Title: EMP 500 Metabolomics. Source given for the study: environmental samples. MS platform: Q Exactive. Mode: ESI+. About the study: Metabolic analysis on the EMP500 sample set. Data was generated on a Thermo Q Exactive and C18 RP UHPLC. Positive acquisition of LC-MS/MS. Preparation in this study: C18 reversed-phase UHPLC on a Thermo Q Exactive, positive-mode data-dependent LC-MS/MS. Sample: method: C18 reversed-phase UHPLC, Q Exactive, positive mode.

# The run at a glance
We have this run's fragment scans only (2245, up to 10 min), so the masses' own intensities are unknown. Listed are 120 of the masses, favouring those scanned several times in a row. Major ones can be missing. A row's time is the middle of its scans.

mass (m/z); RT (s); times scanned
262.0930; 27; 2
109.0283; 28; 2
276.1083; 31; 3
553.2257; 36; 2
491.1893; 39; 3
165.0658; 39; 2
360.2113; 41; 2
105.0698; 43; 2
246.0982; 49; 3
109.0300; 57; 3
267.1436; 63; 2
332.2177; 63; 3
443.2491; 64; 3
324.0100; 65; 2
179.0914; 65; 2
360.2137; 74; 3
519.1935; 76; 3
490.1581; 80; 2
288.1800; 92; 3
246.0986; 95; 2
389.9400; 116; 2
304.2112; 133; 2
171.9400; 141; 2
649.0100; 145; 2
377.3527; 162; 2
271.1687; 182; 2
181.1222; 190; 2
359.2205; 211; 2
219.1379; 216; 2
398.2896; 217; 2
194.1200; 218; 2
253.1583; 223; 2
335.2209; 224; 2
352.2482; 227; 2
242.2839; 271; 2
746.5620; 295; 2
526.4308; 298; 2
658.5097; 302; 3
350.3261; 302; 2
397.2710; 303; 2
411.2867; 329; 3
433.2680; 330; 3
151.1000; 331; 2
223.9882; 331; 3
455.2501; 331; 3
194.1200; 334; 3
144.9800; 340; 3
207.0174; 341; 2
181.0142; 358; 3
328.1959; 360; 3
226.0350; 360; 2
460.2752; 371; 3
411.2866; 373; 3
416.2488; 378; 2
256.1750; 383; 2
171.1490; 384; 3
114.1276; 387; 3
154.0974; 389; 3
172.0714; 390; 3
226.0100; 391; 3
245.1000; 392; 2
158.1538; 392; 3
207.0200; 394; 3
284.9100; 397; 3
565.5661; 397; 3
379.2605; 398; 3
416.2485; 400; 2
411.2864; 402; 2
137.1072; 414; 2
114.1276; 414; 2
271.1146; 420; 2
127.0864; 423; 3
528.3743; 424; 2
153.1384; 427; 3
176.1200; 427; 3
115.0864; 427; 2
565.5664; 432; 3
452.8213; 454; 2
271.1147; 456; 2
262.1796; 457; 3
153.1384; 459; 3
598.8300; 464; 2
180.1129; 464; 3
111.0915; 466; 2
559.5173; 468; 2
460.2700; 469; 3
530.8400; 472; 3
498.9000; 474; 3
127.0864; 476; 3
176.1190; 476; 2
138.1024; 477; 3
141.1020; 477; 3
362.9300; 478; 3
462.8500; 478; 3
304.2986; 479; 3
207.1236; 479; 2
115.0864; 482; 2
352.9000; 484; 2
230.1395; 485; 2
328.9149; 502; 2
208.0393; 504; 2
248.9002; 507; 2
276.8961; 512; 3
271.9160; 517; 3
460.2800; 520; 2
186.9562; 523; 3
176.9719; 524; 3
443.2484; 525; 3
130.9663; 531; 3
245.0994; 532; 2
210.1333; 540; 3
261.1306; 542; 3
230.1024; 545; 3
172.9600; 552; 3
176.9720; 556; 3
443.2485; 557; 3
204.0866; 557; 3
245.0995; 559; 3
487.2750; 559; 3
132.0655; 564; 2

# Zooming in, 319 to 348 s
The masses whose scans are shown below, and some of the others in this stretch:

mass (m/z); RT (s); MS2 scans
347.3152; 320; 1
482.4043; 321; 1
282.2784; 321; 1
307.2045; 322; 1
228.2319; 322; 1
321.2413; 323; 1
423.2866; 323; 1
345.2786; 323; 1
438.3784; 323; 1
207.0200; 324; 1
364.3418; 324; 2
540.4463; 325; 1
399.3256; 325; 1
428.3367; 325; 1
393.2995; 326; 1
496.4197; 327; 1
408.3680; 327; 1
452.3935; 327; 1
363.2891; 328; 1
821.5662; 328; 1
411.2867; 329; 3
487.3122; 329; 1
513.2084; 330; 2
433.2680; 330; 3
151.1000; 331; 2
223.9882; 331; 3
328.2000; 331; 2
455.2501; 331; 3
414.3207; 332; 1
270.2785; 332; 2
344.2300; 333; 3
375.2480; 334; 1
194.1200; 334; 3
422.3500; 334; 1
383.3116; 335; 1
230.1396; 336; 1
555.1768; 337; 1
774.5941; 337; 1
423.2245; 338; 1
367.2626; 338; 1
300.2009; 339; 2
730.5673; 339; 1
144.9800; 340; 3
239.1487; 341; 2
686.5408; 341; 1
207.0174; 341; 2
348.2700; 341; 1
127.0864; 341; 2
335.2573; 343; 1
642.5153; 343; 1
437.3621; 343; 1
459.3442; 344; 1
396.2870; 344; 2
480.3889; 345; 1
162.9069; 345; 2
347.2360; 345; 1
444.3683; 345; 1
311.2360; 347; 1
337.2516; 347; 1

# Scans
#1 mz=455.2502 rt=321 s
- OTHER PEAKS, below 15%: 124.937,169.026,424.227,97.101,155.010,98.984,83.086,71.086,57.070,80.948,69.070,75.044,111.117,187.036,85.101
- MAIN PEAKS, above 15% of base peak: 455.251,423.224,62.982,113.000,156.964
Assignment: Mass differences fit CH4O to 423.224. By mass alone: 97.101 C7H13+, 83.086 C6H11+, 71.086 C5H11+, 57.070 C4H9+.

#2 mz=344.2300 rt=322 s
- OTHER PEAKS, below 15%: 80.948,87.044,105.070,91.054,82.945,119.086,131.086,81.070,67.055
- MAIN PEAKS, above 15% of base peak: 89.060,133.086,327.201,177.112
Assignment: C14H30O8, seen as [M+NH4]+; assigned to heptaethylene glycol, OCCOCCOCCOCCOCCOCCOCCO. (p = 0.94).
Chance of each structure for C14H30O8 [M+NH4]+: heptaethylene glycol, OCCOCCOCCOCCOCCOCCOCCO 0.94; none of these 0.06
Fragment ions: 327.201 C14H31O8+ (NH3 lost); 177.112 C8H17O4+; 133.086 C6H13O3+; 105.070 C8H9+; 91.054 C7H7+; 89.060 C4H9O2+; 87.044 C4H7O2+

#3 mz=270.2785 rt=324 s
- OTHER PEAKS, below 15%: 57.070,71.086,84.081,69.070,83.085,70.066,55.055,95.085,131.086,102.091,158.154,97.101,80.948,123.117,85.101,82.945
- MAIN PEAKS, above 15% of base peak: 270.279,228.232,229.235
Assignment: Ion C17H36NO+, likely [M+H]+ of C17H35NO; structure open. (p = 0.96).
Fragment ions: 270.279 C17H36NO+ precursor; 228.232 C14H30NO+ (C3H6 lost); 158.154 C9H20NO+ (C8H16 lost); 102.091 C5H12NO+ (C12H24 lost); 95.085 C7H11+; 84.081 C5H10N+ (C12H26O lost); 83.085 C6H11+ (C11H25NO lost); 71.086 C5H11+ (C12H25NO lost); 70.066 C4H8N+; 69.070 C5H9+; 57.070 C4H9+; 55.055 C4H7+

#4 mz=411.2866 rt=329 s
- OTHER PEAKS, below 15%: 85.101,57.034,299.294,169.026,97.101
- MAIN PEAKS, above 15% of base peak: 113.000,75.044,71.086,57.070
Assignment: [M+H]+ of C20H43O6P; a weak lead is mlpa(O-16:0), CCCCCCCCCCCCCCCCOCC(O)COP(=O)(O)OC or something close to it. (p = 0.64). Class: Glycerophospholipids.
Fragment ions: 113.000 CH6O4P+; 85.101 C6H13+; 75.044 C3H7O2+; 71.086 C5H11+; 57.070 C4H9+; 57.034 C3H5O+

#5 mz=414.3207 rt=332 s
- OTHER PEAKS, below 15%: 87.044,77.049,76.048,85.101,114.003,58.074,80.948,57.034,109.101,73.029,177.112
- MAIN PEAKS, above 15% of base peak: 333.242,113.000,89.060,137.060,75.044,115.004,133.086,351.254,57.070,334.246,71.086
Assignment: Ion C23H44NO5+, likely [M+NH4]+ of C23H40O5; structure open. (p = 0.77).
Fragment ions: 351.254 C21H35O4+; 333.242 C21H33O3+; 137.060 C8H9O2+; 109.101 C8H13+; 87.044 C4H7O2+; 85.101 C6H13+; 75.044 C3H7O2+; 73.029 C3H5O2+; 71.086 C5H11+; 57.070 C4H9+; 57.034 C3H5O+

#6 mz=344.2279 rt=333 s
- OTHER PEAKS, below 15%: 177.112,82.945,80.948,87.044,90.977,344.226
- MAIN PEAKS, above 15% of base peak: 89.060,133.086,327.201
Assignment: C14H30O8, seen as [M+NH4]+; assigned to heptaethylene glycol, OCCOCCOCCOCCOCCOCCOCCO. (p = 0.95). Class: Organooxygen compounds.
Chance of each structure for C14H30O8 [M+NH4]+: heptaethylene glycol, OCCOCCOCCOCCOCCOCCOCCO 0.95; none of these 0.05
Fragment ions: 344.226 C14H34NO8+ precursor; 327.201 C14H31O8+ (NH3 lost); 177.112 C8H17O4+; 133.086 C6H13O3+; 89.060 C4H9O2+; 87.044 C4H7O2+

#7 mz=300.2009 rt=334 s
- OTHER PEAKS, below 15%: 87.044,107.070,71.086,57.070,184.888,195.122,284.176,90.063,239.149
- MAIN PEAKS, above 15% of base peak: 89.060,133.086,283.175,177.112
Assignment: C12H26O7, seen as [M+NH4]+; assigned to Hexaethylene glycol, OCCOCCOCCOCCOCCOCCO. (p = 0.94). Class: Organooxygen compounds.
Chance of each structure for C12H26O7 [M+NH4]+: Hexaethylene glycol, OCCOCCOCCOCCOCCOCCO 0.94; none of these 0.06
Fragment ions: 283.175 C12H27O7+ (NH3 lost); 133.086 C6H13O3+; 89.060 C4H9O2+; 87.044 C4H7O2+

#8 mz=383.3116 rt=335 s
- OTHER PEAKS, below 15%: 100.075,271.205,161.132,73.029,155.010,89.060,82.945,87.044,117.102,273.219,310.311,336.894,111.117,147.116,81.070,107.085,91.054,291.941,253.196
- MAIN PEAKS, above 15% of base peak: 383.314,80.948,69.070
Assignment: Ion formula probably C21H44NaO4+. This ion alone may not settle the call.

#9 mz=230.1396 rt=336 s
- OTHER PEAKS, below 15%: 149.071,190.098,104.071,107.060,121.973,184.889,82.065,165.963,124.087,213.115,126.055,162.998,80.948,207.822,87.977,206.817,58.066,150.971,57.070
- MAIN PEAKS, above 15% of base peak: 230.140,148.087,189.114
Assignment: Ion formula C12H16N5+; adduct and structure open. (p = 0.94).
Fragment ions: 230.140 C12H16N5+ precursor; 189.114 C10H13N4+ (C2H3N lost); 149.071 C6H7N5+•; 148.087 C8H10N3+ (C4H6N2 lost); 124.087 C6H10N3+ (C6H6N2 lost); 107.060 C6H7N2+ (C6H9N3 lost); 82.065 C5H8N+ (C7H8N4 lost); 58.066 C3H8N+ (C9H8N4 lost)

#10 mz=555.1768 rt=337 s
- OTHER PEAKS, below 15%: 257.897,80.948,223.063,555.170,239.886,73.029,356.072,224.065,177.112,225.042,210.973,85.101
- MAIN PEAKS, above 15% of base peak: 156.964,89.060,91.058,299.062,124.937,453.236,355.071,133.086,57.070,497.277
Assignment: By mass alone: 133.086 C6H13O3+, 89.060 C4H9O2+, 73.029 C3H5O2+, 57.070 C4H9+.

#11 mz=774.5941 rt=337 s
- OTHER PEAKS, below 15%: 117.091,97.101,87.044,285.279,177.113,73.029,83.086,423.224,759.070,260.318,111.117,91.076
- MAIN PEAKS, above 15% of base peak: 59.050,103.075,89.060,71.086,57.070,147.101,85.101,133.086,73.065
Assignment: Ion C39H84NO13+, likely [M+NH4]+ of C39H80O13; structure open. (p = 0.75).
Chance of each structure for C39H80O13 [M+NH4]+: CCCCCCCCCCCCCCCOCCOCCOCCOCCOCCOCCOCCOCCOCCOCCOCCOCCO 0.08; CCCCCCCCCCCCCOCC(C)OCC(C)OCCOCCOCCOCCOCCOCCOCCOCCOCCOCCO (in silico) 0.03; CCCCCCCCCCCCOCC(C)OCC(C)OCC(C)OCCOCCOCCOCCOCCOCCOCCOCCOCCO (in silico) 0.03; none of these 0.86
Fragment ions: 285.279 C18H37O2+; 177.113 C8H17O4+; 147.101 C7H15O3+; 133.086 C6H13O3+; 117.091 C6H13O2+; 103.075 C5H11O2+; 97.101 C7H13+; 89.060 C4H9O2+; 87.044 C4H7O2+; 85.101 C6H13+; 83.086 C6H11+; 73.065 C4H9O+; 73.029 C3H5O2+; 71.086 C5H11+; 59.050 C3H7O+; 57.070 C4H9+

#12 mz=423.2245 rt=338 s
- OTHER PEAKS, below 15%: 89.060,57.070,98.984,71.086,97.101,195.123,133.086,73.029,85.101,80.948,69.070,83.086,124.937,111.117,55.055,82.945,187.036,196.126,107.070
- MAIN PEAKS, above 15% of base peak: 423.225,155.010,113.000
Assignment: By mass alone: 111.117 C8H15+, 97.101 C7H13+, 89.060 C4H9O2+, 85.101 C6H13+, 83.086 C6H11+, 73.029 C3H5O2+, 71.086 C5H11+, 69.070 C5H9+, 57.070 C4H9+, 55.055 C4H7+.

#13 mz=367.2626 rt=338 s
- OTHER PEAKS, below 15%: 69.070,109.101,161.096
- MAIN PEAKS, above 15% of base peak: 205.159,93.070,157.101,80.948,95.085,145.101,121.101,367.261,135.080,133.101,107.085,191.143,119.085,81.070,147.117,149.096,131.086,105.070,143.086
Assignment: Ion formula C25H35O2+; adduct and structure open. (p = 1.00).
Chance of each structure: CC(C=O)=CC=CC=C(C)C=CC=C(C)C=CC1(O)C(C)(C)CCCC1(C)O as [M+H-H2O]+ 0.20; CC(C=O)=CC=CC=C(C)C=CC=C(C)C1C=C2C(C)(C)CCCC2(C)O1 as [M+H]+ 0.08; 3-hydroxy-12'-apo-beta-carotenal, CC(C=O)=CC=CC=C(C)C=CC=C(C)C=CC1=C(C)CC(O)CC1(C)C as [M+H]+ 0.03; none of these 0.69
Fragment ions: 367.261 C25H35O2+ precursor; 205.159 C14H21O+ (C11H14O lost); 191.143 C13H19O+ (C12H16O lost); 161.096 C11H13O+; 157.101 C12H13+; 149.096 C10H13O+; 147.117 C11H15+; 145.101 C11H13+; 143.086 C11H11+; 135.080 C9H11O+; 133.101 C10H13+; 131.086 C10H11+; 121.101 C9H13+; 119.085 C9H11+; 109.101 C8H13+; 107.085 C8H11+; 105.070 C8H9+; 95.085 C7H11+; 93.070 C7H9+; 81.070 C6H9+; 69.070 C5H9+

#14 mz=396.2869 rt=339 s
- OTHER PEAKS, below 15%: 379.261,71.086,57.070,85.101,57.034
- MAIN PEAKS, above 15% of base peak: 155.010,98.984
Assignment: Ion formula C19H43NO5P+; adduct and structure open. (p = 0.98).
Chance of each structure for C19H39O5P [M+NH4]+: CCCCCCCCCCCCCCCCOCC1COP(=O)(O)O1 0.18; none of these 0.82
Fragment ions: 379.261 C19H40O5P+ (NH3 lost); 155.010 C3H8O5P+; 98.984 H4O4P+; 85.101 C6H13+; 71.086 C5H11+; 57.070 C4H9+; 57.034 C3H5O+

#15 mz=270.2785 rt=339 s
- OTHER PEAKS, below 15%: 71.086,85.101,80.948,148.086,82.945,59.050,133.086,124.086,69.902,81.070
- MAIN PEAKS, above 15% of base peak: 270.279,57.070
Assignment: Ion formula C17H36NO+; adduct and structure open. May be an in-source fragment. (p = 1.00).
Fragment ions: 270.279 C17H36NO+ precursor; 85.101 C6H13+ (C11H23NO lost); 71.086 C5H11+ (C12H25NO lost); 59.050 C3H7O+; 57.070 C4H9+

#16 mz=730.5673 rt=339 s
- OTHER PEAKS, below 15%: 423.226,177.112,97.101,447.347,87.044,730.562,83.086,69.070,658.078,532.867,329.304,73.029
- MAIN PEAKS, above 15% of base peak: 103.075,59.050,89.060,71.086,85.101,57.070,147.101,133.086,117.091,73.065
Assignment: Ion C37H80NO12+, likely [M+NH4]+ of C37H76O12; structure open. (p = 0.91). Class: Organooxygen compounds.
Chance of each structure for C37H76O12 [M+NH4]+: CCCCCCCCCCCCCCOCCOCCOCCOCCOCCOCCOCCOCCOCCOCCOCCOC (in silico) 0.19; CCCCCCCCCCCCCCCOCCOCCOCCOCCOCCOCCOCCOCCOCCOCCOCCO 0.05; none of these 0.76
Fragment ions: 730.562 C37H80NO12+ precursor; 177.112 C8H17O4+; 147.101 C7H15O3+; 133.086 C6H13O3+; 117.091 C6H13O2+; 103.075 C5H11O2+; 97.101 C7H13+; 89.060 C4H9O2+; 87.044 C4H7O2+; 85.101 C6H13+; 73.065 C4H9O+; 71.086 C5H11+; 59.050 C3H7O+; 57.070 C4H9+

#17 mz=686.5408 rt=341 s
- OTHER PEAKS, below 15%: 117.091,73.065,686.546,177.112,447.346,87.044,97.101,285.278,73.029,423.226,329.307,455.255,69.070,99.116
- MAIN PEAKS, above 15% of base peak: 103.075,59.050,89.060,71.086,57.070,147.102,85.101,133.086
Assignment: Ion C35H76NO11+, likely [M+NH4]+ of C35H72O11; structure open. (p = 0.99). Class: Organooxygen compounds.
Chance of each structure for C35H72O11 [M+NH4]+: CCCCCCCCCCCCCCOCCOCCOCCOCCOCCOCCOCCOCCOCCOCCOC (in silico) 0.19; CCCCCCCCCCCCCCCOCCOCCOCCOCCOCCOCCOCCOCCOCCOCCO 0.05; none of these 0.76
Fragment ions: 686.546 C35H76NO11+ precursor; 177.112 C8H17O4+; 147.102 C7H15O3+; 133.086 C6H13O3+; 117.091 C6H13O2+; 103.075 C5H11O2+; 89.060 C4H9O2+; 87.044 C4H7O2+; 85.101 C6H13+; 73.065 C4H9O+; 71.086 C5H11+; 59.050 C3H7O+; 57.070 C4H9+

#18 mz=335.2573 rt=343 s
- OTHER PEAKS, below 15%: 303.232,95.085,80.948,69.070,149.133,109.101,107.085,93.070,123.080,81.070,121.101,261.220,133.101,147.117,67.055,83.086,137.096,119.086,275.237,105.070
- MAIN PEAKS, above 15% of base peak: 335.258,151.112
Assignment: Ion formula C21H35O3+; adduct and structure open. (p = 0.99).
Fragment ions: 335.258 C21H35O3+ precursor; 303.232 C20H31O2+ (CH4O lost); 275.237 C19H31O+ (C2H4O2 lost); 261.220 C18H29O+ (C3H6O2 lost); 151.112 C10H15O+ (C11H20O2 lost); 149.133 C11H17+ (C10H18O3 lost); 147.117 C11H15+ (C10H20O3 lost); 137.096 C9H13O+ (C12H22O2 lost); 133.101 C10H13+; 123.080 C8H11O+; 121.101 C9H13+; 119.086 C9H11+; 109.101 C8H13+; 107.085 C8H11+; 105.070 C8H9+; 95.085 C7H11+; 93.070 C7H9+; 83.086 C6H11+; 81.070 C6H9+; 69.070 C5H9+; 67.055 C5H7+

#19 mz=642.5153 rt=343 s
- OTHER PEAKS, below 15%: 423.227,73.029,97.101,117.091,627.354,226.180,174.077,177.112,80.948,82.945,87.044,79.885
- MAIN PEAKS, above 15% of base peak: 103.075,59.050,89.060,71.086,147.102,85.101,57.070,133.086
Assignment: Ion C33H72NO10+, likely [M+NH4]+ of C33H68O10; structure open. (p = 0.93). Class: Organooxygen compounds.
Chance of each structure for C33H68O10 [M+NH4]+: CCCCCCCCCCCCCCOCCOCCOCCOCCOCCOCCOCCOCCOCCOC (in silico) 0.22; none of these 0.78
Fragment ions: 226.180 C13H24NO2+; 177.112 C8H17O4+; 147.102 C7H15O3+; 133.086 C6H13O3+; 117.091 C6H13O2+; 103.075 C5H11O2+; 97.101 C7H13+; 89.060 C4H9O2+; 87.044 C4H7O2+; 85.101 C6H13+; 73.029 C3H5O2+; 71.086 C5H11+; 59.050 C3H7O+; 57.070 C4H9+

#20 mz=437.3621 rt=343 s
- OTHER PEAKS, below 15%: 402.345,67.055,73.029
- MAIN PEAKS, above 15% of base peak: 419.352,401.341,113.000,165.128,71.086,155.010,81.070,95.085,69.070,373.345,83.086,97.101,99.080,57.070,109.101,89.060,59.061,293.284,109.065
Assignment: Ion formula C27H49O4+; adduct and structure open. (p = 0.99).
Fragment ions: 419.352 C27H47O3+ (H2O lost); 401.341 C27H45O2+ (2 H2O lost); 373.345 C26H45O+ (CH2O2 + H2O lost); 293.284 C20H37O+ (C7H12O3 lost); 165.128 C11H17O+; 109.101 C8H13+; 109.065 C7H9O+; 99.080 C6H11O+; 97.101 C7H13+; 95.085 C7H11+; 83.086 C6H11+; 81.070 C6H9+; 73.029 C3H5O2+; 71.086 C5H11+; 69.070 C5H9+; 67.055 C5H7+; 57.070 C4H9+

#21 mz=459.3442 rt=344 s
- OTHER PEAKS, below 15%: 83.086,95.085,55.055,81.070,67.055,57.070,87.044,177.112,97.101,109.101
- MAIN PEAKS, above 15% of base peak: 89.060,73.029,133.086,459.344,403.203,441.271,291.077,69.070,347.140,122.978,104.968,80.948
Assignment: Ion formula probably C29H47O4+. A better scan would help confirm this. (p = 0.79).
Fragment ions: 459.344 C29H47O4+ precursor; 109.101 C8H13+; 97.101 C7H13+; 95.085 C7H11+; 87.044 C4H7O2+; 83.086 C6H11+; 81.070 C6H9+; 73.029 C3H5O2+; 69.070 C5H9+; 67.055 C5H7+; 57.070 C4H9+; 55.055 C4H7+

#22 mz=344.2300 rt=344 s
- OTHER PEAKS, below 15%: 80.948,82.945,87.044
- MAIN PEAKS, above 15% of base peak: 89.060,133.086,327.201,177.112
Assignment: C14H30O8, seen as [M+NH4]+; assigned to heptaethylene glycol, OCCOCCOCCOCCOCCOCCOCCO. (p = 0.96). Class: Organooxygen compounds.
Chance of each structure for C14H30O8 [M+NH4]+: heptaethylene glycol, OCCOCCOCCOCCOCCOCCOCCO 0.96; none of these 0.04
Fragment ions: 327.201 C14H31O8+ (NH3 lost); 177.112 C8H17O4+; 133.086 C6H13O3+; 89.060 C4H9O2+; 87.044 C4H7O2+

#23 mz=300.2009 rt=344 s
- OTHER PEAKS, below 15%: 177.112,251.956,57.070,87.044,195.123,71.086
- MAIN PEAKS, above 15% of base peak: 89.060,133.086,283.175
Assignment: C12H26O7, seen as [M+NH4]+; assigned to Hexaethylene glycol, OCCOCCOCCOCCOCCOCCO. (p = 0.94).
Chance of each structure for C12H26O7 [M+NH4]+: Hexaethylene glycol, OCCOCCOCCOCCOCCOCCO 0.94; none of these 0.06
Fragment ions: 283.175 C12H27O7+ (NH3 lost); 195.123 C8H19O5+ (C4H11NO2 lost); 133.086 C6H13O3+; 89.060 C4H9O2+; 87.044 C4H7O2+; 57.070 C4H9+

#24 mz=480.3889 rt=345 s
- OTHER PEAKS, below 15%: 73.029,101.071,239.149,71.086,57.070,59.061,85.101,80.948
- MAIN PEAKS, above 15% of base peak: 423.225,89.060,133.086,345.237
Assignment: Ion formula C25H54NO7+; adduct and structure open. A better scan would help confirm this. Much of the strong signal is not assigned to this ion.

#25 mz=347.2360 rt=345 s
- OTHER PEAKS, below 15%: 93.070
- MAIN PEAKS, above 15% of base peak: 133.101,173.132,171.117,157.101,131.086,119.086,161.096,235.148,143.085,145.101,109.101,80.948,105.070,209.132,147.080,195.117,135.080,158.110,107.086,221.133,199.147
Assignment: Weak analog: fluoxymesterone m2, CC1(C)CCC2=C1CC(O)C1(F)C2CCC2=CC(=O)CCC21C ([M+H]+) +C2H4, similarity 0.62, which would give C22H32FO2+. Ranked ion formulas (unconfirmed): C25H31O+, score 0.85. If C25H31O+: fragments: 235.148 C18H19+, 221.133 C17H17+, 209.132 C16H17+, 199.147 C15H19+, 195.117 C15H15+, 173.132 C13H17+, 171.117 C13H15+, 161.096 C11H13O+, 157.101 C12H13+, 147.080 C10H11O+, 145.101 C11H13+, 143.085 C11H11+, 135.080 C9H11O+, 133.101 C10H13+, 131.086 C10H11+, 119.086 C9H11+, 109.101 C8H13+, 107.086 C8H11+, 105.070 C8H9+, 93.070 C7H9+.

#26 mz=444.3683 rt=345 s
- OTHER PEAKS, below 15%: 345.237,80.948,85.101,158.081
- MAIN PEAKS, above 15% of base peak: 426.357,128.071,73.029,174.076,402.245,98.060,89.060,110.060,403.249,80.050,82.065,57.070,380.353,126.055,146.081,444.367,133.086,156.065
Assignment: Ion C25H50NO5+, likely [M+H]+ of C25H49NO5; structure open. (p = 0.81).
Fragment ions: 444.367 C25H50NO5+ precursor; 426.357 C25H48NO4+ (H2O lost); 380.353 C24H46NO2+ (CH2O2 + H2O lost); 174.076 C7H12NO4+; 158.081 C7H12NO3+; 156.065 C7H10NO3+; 146.081 C6H12NO3+; 128.071 C6H10NO2+; 126.055 C6H8NO2+; 110.060 C6H8NO+; 98.060 C5H8NO+; 85.101 C6H13+; 82.065 C5H8N+; 80.050 C5H6N+; 73.029 C3H5O2+; 57.070 C4H9+

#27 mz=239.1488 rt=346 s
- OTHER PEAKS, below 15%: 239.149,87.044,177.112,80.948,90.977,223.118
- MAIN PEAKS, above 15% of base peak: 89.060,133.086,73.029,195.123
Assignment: Ion formula C10H23O6+; adduct and structure open. (p = 1.00). Class: Organooxygen compounds.
Fragment ions: 239.149 C10H23O6+ precursor; 195.123 C8H19O5+ (C2H4O lost); 177.112 C8H17O4+ (C2H6O2 lost); 133.086 C6H13O3+ (C4H10O3 lost); 89.060 C4H9O2+ (C6H14O4 lost); 87.044 C4H7O2+; 73.029 C3H5O2+

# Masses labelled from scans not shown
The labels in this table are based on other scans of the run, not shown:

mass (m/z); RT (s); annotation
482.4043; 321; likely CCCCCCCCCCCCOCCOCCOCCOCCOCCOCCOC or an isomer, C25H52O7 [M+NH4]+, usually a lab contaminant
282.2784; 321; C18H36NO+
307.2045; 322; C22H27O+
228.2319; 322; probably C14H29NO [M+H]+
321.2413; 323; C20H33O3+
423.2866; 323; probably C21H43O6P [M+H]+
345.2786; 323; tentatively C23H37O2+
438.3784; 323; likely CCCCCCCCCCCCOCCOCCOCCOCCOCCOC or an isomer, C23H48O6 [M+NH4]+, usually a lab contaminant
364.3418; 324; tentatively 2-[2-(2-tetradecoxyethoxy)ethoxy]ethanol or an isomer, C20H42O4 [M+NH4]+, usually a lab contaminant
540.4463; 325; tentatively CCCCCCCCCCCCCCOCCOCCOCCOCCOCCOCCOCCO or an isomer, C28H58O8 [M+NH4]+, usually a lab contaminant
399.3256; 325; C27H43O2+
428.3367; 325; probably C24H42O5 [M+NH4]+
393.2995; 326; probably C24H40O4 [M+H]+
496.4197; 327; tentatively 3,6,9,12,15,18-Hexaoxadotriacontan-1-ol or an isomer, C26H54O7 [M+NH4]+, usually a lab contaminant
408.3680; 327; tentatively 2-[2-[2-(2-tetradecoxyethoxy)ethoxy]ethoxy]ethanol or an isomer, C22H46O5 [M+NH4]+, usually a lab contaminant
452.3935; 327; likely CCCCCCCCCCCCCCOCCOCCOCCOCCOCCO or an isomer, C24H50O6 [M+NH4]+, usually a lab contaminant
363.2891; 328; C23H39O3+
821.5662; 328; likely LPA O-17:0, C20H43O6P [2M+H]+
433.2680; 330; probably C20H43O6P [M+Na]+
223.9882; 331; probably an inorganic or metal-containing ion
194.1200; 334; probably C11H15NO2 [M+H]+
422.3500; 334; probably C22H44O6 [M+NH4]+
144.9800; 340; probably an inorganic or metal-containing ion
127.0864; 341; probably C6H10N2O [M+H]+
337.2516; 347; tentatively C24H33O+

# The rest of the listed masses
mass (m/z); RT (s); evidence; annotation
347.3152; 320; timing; probably [M+H]+ of the molecule that gives 364.3418 (tentatively 2-[2-(2-tetradecoxyethoxy)ethoxy]ethanol or an isomer), usually a lab contaminant
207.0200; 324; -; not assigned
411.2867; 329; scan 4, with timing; probably [M+H]+ of the molecule that gives 821.5662 (likely LPA O-17:0)
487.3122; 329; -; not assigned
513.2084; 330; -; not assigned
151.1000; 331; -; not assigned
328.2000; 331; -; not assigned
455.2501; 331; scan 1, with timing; probably [M+2Na-H]+ of the molecule that gives 433.2680 (C20H43O6P)
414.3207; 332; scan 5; probably C23H40O5 [M+NH4]+
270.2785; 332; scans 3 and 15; probably C17H35NO [M+H]+
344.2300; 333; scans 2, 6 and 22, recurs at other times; heptaethylene glycol, C14H30O8 [M+NH4]+, usually a lab contaminant (perhaps background, or a peak's tail)
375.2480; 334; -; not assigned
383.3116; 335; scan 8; tentatively C21H44NaO4+
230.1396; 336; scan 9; C12H16N5+
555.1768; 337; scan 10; not assigned
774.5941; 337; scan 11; probably C39H80O13 [M+NH4]+
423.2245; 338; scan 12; not assigned
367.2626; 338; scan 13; C25H35O2+
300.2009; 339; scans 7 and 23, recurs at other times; Hexaethylene glycol, C12H26O7 [M+NH4]+, usually a lab contaminant (perhaps background, or a peak's tail)
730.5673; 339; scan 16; probably C37H76O12 [M+NH4]+
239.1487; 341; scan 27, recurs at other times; C10H23O6+ (perhaps background, or a peak's tail)
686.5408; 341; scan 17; probably C35H72O11 [M+NH4]+
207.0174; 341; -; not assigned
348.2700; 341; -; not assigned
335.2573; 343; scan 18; C21H35O3+
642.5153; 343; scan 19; probably C33H68O10 [M+NH4]+
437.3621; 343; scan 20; C27H49O4+
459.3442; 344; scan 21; tentatively C29H47O4+
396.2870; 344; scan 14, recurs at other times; C19H43NO5P+ (perhaps background, or a peak's tail)
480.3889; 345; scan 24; probably C25H54NO7+ (the spectrum may be mixed)
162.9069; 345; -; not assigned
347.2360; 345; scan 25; not assigned
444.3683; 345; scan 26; probably C25H49NO5 [M+H]+
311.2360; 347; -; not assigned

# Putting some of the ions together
- At 324 s, 2 masses probably come from one molecule, tentatively 2-[2-(2-tetradecoxyethoxy)ethoxy]ethanol or an isomer (C20H42O4), usually a lab contaminant: 364.3418 [M+NH4]+ and 347.3152 [M+H]+.
- At 328 s, 2 masses probably come from one molecule, likely LPA O-17:0 (C20H43O6P): 821.5662 [2M+H]+ and 411.2867 [M+H]+.
- At 330 s, 2 masses probably come from one molecule, C20H43O6P: 433.2680 [M+Na]+ and 455.2501 [M+2Na-H]+.